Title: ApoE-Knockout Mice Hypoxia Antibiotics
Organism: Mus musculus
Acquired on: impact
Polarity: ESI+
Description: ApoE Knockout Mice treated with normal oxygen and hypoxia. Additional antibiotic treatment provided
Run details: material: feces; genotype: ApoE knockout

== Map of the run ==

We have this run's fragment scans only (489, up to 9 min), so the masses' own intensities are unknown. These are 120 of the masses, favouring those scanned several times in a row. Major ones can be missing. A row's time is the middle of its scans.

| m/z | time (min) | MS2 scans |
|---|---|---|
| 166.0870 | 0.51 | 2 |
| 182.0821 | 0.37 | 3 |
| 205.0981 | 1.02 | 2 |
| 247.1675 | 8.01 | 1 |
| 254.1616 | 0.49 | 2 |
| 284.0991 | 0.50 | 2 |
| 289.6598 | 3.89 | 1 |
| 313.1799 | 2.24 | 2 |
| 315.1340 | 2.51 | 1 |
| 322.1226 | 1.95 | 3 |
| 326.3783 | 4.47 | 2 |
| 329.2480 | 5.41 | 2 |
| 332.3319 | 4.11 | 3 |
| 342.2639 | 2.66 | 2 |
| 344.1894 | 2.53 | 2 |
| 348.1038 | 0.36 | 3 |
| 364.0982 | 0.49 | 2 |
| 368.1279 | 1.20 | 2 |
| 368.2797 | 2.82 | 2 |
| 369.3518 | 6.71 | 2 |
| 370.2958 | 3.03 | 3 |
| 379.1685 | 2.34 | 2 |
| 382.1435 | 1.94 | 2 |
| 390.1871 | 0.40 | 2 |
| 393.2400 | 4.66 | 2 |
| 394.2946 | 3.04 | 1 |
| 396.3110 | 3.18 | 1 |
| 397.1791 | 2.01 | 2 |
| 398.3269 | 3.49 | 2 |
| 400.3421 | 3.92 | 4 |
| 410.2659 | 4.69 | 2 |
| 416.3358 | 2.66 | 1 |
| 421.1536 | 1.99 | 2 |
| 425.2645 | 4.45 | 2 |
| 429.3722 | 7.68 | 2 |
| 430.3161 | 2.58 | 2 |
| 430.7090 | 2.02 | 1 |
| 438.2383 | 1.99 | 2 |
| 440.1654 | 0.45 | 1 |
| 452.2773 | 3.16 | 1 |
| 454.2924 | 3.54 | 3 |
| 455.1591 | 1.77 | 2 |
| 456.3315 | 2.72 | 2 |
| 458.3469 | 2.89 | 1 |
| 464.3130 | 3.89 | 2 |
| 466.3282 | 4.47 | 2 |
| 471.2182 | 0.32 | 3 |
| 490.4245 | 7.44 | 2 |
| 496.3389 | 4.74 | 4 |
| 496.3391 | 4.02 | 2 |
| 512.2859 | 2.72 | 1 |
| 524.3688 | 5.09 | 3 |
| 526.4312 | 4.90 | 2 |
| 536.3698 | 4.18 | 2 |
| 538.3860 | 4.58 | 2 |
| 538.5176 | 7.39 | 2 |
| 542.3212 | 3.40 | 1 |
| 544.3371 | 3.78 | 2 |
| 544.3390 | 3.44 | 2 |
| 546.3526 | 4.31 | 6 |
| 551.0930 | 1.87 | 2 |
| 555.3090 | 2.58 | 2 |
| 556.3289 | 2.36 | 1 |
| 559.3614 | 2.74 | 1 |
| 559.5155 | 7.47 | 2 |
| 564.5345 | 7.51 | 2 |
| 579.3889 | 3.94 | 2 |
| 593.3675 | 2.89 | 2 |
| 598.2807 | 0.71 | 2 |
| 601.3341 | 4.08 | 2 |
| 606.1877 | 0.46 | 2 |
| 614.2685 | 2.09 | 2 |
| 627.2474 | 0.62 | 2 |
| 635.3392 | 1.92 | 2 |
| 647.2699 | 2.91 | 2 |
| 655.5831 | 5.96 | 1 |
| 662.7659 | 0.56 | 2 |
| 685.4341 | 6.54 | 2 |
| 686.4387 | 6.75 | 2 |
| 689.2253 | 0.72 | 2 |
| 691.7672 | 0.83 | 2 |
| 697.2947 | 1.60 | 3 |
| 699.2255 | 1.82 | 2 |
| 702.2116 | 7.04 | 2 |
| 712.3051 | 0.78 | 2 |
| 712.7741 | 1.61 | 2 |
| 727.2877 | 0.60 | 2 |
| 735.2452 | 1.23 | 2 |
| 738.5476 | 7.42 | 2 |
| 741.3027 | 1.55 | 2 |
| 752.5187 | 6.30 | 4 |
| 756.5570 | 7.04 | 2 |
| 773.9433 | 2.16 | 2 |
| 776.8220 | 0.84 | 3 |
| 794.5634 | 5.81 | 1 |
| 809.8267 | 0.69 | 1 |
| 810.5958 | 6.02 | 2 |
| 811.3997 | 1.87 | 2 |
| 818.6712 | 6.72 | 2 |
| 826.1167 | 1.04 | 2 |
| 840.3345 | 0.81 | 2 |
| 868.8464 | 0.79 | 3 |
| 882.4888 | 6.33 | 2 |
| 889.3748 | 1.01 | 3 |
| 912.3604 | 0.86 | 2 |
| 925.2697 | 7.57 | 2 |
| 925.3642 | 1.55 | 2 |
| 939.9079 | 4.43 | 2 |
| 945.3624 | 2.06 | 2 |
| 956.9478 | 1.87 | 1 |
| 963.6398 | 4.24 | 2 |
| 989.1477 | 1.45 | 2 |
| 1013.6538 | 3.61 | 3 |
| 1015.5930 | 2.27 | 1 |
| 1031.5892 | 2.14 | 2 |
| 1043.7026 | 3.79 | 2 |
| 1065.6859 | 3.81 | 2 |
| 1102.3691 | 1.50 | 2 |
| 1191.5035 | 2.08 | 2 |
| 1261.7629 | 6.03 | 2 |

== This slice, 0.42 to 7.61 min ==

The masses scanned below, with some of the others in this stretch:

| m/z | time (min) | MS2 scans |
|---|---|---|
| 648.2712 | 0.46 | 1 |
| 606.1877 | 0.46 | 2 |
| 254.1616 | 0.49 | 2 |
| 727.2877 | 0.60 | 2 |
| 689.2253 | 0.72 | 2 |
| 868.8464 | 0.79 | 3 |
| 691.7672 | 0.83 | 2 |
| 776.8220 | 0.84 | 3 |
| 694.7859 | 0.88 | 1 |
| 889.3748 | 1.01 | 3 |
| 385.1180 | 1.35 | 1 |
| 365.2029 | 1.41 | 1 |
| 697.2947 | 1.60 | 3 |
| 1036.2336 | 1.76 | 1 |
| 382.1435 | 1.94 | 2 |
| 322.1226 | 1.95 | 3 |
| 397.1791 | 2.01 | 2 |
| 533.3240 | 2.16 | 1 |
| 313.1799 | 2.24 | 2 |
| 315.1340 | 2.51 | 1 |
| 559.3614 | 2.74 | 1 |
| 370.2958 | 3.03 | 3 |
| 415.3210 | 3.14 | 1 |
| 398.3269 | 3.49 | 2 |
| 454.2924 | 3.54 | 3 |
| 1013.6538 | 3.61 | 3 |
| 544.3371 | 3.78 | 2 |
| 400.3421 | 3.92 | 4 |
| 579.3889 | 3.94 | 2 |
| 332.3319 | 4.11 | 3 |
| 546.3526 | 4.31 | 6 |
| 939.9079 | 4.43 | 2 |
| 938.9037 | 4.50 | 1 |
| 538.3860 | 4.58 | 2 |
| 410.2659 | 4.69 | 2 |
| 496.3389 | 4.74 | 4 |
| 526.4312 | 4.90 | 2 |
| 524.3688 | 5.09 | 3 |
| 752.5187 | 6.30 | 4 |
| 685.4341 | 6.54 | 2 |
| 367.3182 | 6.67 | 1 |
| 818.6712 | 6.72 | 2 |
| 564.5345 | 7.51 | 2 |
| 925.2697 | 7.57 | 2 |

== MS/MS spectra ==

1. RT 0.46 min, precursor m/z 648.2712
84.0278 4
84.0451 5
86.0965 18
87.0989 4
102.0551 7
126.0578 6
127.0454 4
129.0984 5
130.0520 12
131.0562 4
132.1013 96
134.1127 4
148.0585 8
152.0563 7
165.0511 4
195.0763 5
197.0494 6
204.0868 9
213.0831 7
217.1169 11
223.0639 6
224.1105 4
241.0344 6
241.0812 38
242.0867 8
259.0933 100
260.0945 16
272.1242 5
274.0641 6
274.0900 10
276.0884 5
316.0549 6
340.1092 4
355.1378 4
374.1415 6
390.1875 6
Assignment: Small ions: 102.0551 C4H8NO2+, 86.0965 C5H12N+. Often a marker: 86.0965 (leucine or isoleucine immonium); isomers are possible. No formula scored well. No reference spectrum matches.

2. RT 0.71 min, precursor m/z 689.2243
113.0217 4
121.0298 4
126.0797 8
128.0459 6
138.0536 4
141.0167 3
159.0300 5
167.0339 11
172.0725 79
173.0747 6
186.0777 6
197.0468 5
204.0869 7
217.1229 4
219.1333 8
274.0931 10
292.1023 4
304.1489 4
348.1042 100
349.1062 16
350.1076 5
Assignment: Ion formula probably C25H41N2O20+. A better scan would help confirm this. (p = 0.73).
Assigned peaks:
  348.1042 C24H14NO2+
  274.0931 C11H16NO7+
  219.1333 C9H19N2O4+
  217.1229 C14H17O2+
  204.0869 C8H14NO5+
  167.0339 C8H7O4+

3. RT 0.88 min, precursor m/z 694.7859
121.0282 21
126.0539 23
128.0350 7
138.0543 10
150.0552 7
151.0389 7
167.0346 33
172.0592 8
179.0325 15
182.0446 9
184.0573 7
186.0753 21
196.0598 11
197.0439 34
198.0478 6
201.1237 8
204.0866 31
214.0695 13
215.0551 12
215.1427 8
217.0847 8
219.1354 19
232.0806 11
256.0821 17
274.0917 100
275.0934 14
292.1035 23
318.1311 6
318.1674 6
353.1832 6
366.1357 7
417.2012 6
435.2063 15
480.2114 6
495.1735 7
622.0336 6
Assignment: Small ions: 128.0350 C5H6NO3+. No formula scored well. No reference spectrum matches.

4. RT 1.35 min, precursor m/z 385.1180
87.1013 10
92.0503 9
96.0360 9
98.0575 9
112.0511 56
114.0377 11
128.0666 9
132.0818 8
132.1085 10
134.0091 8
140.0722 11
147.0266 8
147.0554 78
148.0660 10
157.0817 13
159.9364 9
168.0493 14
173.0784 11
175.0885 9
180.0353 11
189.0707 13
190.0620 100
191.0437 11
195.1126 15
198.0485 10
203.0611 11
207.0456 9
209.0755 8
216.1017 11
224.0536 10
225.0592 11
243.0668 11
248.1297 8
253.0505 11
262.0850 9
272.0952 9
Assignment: Small ions: 132.0818 C9H10N+, 92.0503 C6H6N+. No formula scored well. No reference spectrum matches.

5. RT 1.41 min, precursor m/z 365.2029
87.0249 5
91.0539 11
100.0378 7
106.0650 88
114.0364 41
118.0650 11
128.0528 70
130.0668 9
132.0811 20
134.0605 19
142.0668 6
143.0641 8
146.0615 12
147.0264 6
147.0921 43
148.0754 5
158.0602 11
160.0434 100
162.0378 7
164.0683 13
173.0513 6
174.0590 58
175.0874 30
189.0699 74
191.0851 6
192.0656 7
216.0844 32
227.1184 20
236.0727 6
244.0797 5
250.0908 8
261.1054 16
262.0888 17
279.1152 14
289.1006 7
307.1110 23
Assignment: Small ions: 132.0811 C9H10N+, 118.0650 C8H8N+, 106.0650 C7H8N+, 91.0539 C7H7+. No formula scored well. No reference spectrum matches.

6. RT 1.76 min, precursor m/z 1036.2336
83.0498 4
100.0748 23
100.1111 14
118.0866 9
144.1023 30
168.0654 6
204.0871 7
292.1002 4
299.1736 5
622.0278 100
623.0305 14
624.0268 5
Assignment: Small ions: 144.1023 C7H14NO2+, 118.0866 C5H12NO2+, 100.1111 C6H14N+. No formula scored well. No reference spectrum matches.

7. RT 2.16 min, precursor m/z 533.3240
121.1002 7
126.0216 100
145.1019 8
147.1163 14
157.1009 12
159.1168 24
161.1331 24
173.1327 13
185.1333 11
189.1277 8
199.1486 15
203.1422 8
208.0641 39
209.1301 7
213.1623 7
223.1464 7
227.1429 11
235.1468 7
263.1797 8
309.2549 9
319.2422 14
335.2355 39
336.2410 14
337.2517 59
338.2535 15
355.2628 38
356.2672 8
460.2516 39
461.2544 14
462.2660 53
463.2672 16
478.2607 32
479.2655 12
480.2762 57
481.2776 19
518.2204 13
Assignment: Tentatively taurohyocholic acid, CC(CCC(=O)NCCS(=O)(=O)O)C1CCC2C3C(O)C(O)C4CC(O)CCC4(C)C3CCC12C (C26H45NO7S, [M+NH4]+). (p = 0.65). Class: Steroids and steroid derivatives.
Assigned peaks:
  480.2762 C26H42NO5S+
  462.2660 C26H40NO4S+
  460.2516 C23H40O7S+•
  355.2628 C24H35O2+
  309.2549 C18H33N2O2+
  227.1429 C16H19O+
  223.1464 C9H23N2O2S+
  208.0641 C7H14NO4S+
  203.1422 C14H19O+
  199.1486 C15H19+
  189.1277 C13H17O+
  185.1333 C14H17+
  173.1327 C13H17+
  161.1331 C12H17+
  159.1168 C12H15+
  157.1009 C12H13+
  147.1163 C11H15+
  145.1019 C11H13+
  126.0216 C2H8NO3S+
  121.1002 C9H13+
Candidates for C26H45NO7S [M+NH4]+, with the chance of each:
  taurohyocholic acid, CC(CCC(=O)NCCS(=O)(=O)O)C1CCC2C3C(O)C(O)C4CC(O)CCC4(C)C3CCC12C, p=0.65
  CC(CCC(=O)NCCS(=O)(=O)O)C1CCC2C3(O)CCC4CC(O)CCC4(C)C3CC(O)C12C, p=0.05
  none of these, p=0.30

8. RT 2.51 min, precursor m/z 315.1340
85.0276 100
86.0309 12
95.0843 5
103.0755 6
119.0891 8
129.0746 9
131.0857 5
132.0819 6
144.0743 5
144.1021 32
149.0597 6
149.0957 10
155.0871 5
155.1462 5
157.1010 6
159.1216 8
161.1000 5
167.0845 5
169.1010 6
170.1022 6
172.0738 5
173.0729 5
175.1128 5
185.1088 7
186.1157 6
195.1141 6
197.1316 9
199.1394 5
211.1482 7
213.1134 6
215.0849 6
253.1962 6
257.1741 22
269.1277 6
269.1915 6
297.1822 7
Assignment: Ion formula probably C17H19N2O4+. (p = 0.54).
Assigned peaks:
  269.1277 C16H17N2O2+
  211.1482 C16H19+
  197.1316 C15H17+
  195.1141 C10H15N2O2+
  175.1128 C12H15O+
  169.1010 C13H13+
  157.1010 C12H13+
  149.0957 C10H13O+
  149.0597 C9H9O2+
  144.1021 C7H14NO2+
  131.0857 C10H11+
  103.0755 C5H11O2+
  85.0276 C4H5O2+

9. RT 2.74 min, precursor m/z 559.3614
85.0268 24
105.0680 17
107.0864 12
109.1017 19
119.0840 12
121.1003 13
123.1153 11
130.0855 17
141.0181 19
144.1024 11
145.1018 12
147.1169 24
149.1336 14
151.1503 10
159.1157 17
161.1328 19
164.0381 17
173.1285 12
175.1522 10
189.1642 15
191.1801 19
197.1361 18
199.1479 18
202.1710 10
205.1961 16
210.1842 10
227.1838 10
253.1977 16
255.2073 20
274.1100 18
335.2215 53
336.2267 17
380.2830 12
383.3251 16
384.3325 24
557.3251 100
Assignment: Ion formula probably C33H51O7+. Much of the strong signal is not assigned to this ion.

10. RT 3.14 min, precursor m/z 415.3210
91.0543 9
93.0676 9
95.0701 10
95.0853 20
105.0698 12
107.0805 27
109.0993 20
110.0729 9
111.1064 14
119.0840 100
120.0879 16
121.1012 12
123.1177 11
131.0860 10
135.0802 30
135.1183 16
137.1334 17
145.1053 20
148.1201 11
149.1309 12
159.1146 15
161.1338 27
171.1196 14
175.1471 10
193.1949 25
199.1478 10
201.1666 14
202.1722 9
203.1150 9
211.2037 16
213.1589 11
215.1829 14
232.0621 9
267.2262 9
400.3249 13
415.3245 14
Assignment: Composition C27H43O3+; not identified further. Much of the strong signal is not assigned to this ion.

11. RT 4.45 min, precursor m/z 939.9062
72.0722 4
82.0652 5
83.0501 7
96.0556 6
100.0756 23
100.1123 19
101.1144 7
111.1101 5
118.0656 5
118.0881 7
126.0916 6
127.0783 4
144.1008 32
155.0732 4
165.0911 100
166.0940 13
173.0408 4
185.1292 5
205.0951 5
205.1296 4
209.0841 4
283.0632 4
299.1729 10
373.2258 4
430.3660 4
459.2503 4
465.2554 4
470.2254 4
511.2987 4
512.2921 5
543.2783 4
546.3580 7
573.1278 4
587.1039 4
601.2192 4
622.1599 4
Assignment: Small ions: 126.0916 C7H12NO+, 100.1123 C6H14N+, 83.0501 C5H7O+. No formula scored well. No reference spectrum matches.

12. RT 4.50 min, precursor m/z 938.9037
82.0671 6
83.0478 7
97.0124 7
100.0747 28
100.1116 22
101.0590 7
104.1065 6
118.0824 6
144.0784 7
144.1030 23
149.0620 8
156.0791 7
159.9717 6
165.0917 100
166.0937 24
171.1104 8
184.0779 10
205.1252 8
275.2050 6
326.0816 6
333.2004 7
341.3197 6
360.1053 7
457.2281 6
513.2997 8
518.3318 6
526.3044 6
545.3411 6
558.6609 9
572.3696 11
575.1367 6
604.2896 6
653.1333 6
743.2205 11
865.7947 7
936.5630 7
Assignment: Small ions: 104.1065 C5H14NO+, 100.1116 C6H14N+. No formula scored well. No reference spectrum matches.

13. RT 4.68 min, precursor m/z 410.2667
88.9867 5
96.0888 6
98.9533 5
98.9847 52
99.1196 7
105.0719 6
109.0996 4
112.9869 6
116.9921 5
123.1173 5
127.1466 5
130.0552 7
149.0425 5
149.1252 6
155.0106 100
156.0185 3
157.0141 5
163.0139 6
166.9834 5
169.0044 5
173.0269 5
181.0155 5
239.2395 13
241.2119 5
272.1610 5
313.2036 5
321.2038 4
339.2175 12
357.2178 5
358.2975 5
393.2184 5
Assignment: Ion formula probably C19H41NO6P+. (p = 0.88).
Assigned peaks:
  357.2178 C19H34O4P+
  272.1610 C10H27NO5P+
  169.0044 C7H6O3P+
  155.0106 C3H8O5P+
  123.1173 C9H15+
  98.9847 H4O4P+
Candidates, with the chance of each:
  CPA(16:0/0:0), CCCCCCCCCCCCCCCC(=O)OCC1COP(=O)(O)O1 as [M+NH4]+, p=0.40
  2-amino-3-[hexadecoxy(hydroxy)phosphoryl]oxypropanoic acid, CCCCCCCCCCCCCCCCOP(=O)(O)OCC(N)C(=O)O as [M+H]+, p=0.03
  none of these, p=0.57

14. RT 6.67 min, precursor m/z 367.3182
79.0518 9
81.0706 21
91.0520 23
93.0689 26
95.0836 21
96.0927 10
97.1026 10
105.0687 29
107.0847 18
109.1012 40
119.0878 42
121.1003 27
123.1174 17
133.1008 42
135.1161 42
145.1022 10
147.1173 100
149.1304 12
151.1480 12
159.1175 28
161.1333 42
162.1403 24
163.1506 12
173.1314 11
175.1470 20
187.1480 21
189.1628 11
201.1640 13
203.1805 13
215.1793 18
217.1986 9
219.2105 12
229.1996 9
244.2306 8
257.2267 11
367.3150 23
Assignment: Small ions: 161.1333 C12H17+, 159.1175 C12H15+, 151.1480 C11H19+, 147.1173 C11H15+, 145.1022 C11H13+, 135.1161 C10H15+, 133.1008 C10H13+, 123.1174 C9H15+, 109.1012 C8H13+, 81.0706 C6H9+. No formula scored well. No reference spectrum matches.

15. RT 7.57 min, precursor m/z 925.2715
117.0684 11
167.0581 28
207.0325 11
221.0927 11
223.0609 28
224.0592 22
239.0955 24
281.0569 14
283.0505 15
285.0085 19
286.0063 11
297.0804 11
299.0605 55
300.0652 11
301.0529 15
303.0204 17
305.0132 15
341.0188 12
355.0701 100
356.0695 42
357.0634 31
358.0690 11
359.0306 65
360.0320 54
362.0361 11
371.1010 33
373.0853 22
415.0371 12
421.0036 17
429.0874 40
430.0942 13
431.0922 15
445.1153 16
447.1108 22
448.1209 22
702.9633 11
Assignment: Reads as siloxane background ion. (p = 0.95)

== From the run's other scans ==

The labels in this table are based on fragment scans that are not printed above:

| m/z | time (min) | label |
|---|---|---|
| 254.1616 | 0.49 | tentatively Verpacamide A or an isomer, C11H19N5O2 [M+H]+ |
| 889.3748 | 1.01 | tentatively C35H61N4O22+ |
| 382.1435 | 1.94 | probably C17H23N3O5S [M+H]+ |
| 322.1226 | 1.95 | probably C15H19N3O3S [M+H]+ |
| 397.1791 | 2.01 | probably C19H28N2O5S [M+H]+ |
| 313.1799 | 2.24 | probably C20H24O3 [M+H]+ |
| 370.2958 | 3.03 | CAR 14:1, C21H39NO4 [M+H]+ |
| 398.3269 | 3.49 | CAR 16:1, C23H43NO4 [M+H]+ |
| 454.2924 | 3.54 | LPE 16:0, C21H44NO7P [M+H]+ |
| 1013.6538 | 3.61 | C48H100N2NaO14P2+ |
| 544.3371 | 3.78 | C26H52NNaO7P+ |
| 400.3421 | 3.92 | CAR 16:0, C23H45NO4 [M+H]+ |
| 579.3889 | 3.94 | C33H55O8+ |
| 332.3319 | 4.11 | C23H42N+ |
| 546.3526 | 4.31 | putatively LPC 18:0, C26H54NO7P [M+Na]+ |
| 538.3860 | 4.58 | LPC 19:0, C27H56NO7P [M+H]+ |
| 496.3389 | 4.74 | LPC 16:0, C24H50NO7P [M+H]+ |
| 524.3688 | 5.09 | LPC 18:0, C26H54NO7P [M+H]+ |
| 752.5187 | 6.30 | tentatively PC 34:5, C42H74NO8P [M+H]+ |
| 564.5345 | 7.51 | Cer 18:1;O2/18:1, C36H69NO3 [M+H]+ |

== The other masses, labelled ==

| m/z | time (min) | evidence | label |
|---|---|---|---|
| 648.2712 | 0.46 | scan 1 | unassigned |
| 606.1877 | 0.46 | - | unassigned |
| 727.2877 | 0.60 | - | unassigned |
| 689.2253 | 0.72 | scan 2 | tentatively C25H41N2O20+ |
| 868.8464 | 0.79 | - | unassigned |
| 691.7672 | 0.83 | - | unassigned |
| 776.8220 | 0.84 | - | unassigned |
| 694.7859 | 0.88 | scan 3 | unassigned |
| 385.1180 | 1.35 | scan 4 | unassigned |
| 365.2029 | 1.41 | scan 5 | unassigned |
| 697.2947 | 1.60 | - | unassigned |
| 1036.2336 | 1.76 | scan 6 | unassigned |
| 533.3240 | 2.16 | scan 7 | tentatively taurohyocholic acid, C26H45NO7S [M+NH4]+ |
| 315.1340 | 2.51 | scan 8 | tentatively C17H19N2O4+ |
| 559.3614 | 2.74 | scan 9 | tentatively C33H51O7+ (the spectrum may be mixed) |
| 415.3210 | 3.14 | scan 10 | probably C27H43O3+ (the spectrum may be mixed) |
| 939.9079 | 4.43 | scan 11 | unassigned |
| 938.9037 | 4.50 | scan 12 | unassigned |
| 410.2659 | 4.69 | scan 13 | tentatively C19H41NO6P+ |
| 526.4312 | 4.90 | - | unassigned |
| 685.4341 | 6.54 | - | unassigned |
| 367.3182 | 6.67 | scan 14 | unassigned |
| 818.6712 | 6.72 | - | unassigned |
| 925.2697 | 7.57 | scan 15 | probably a siloxane background ion |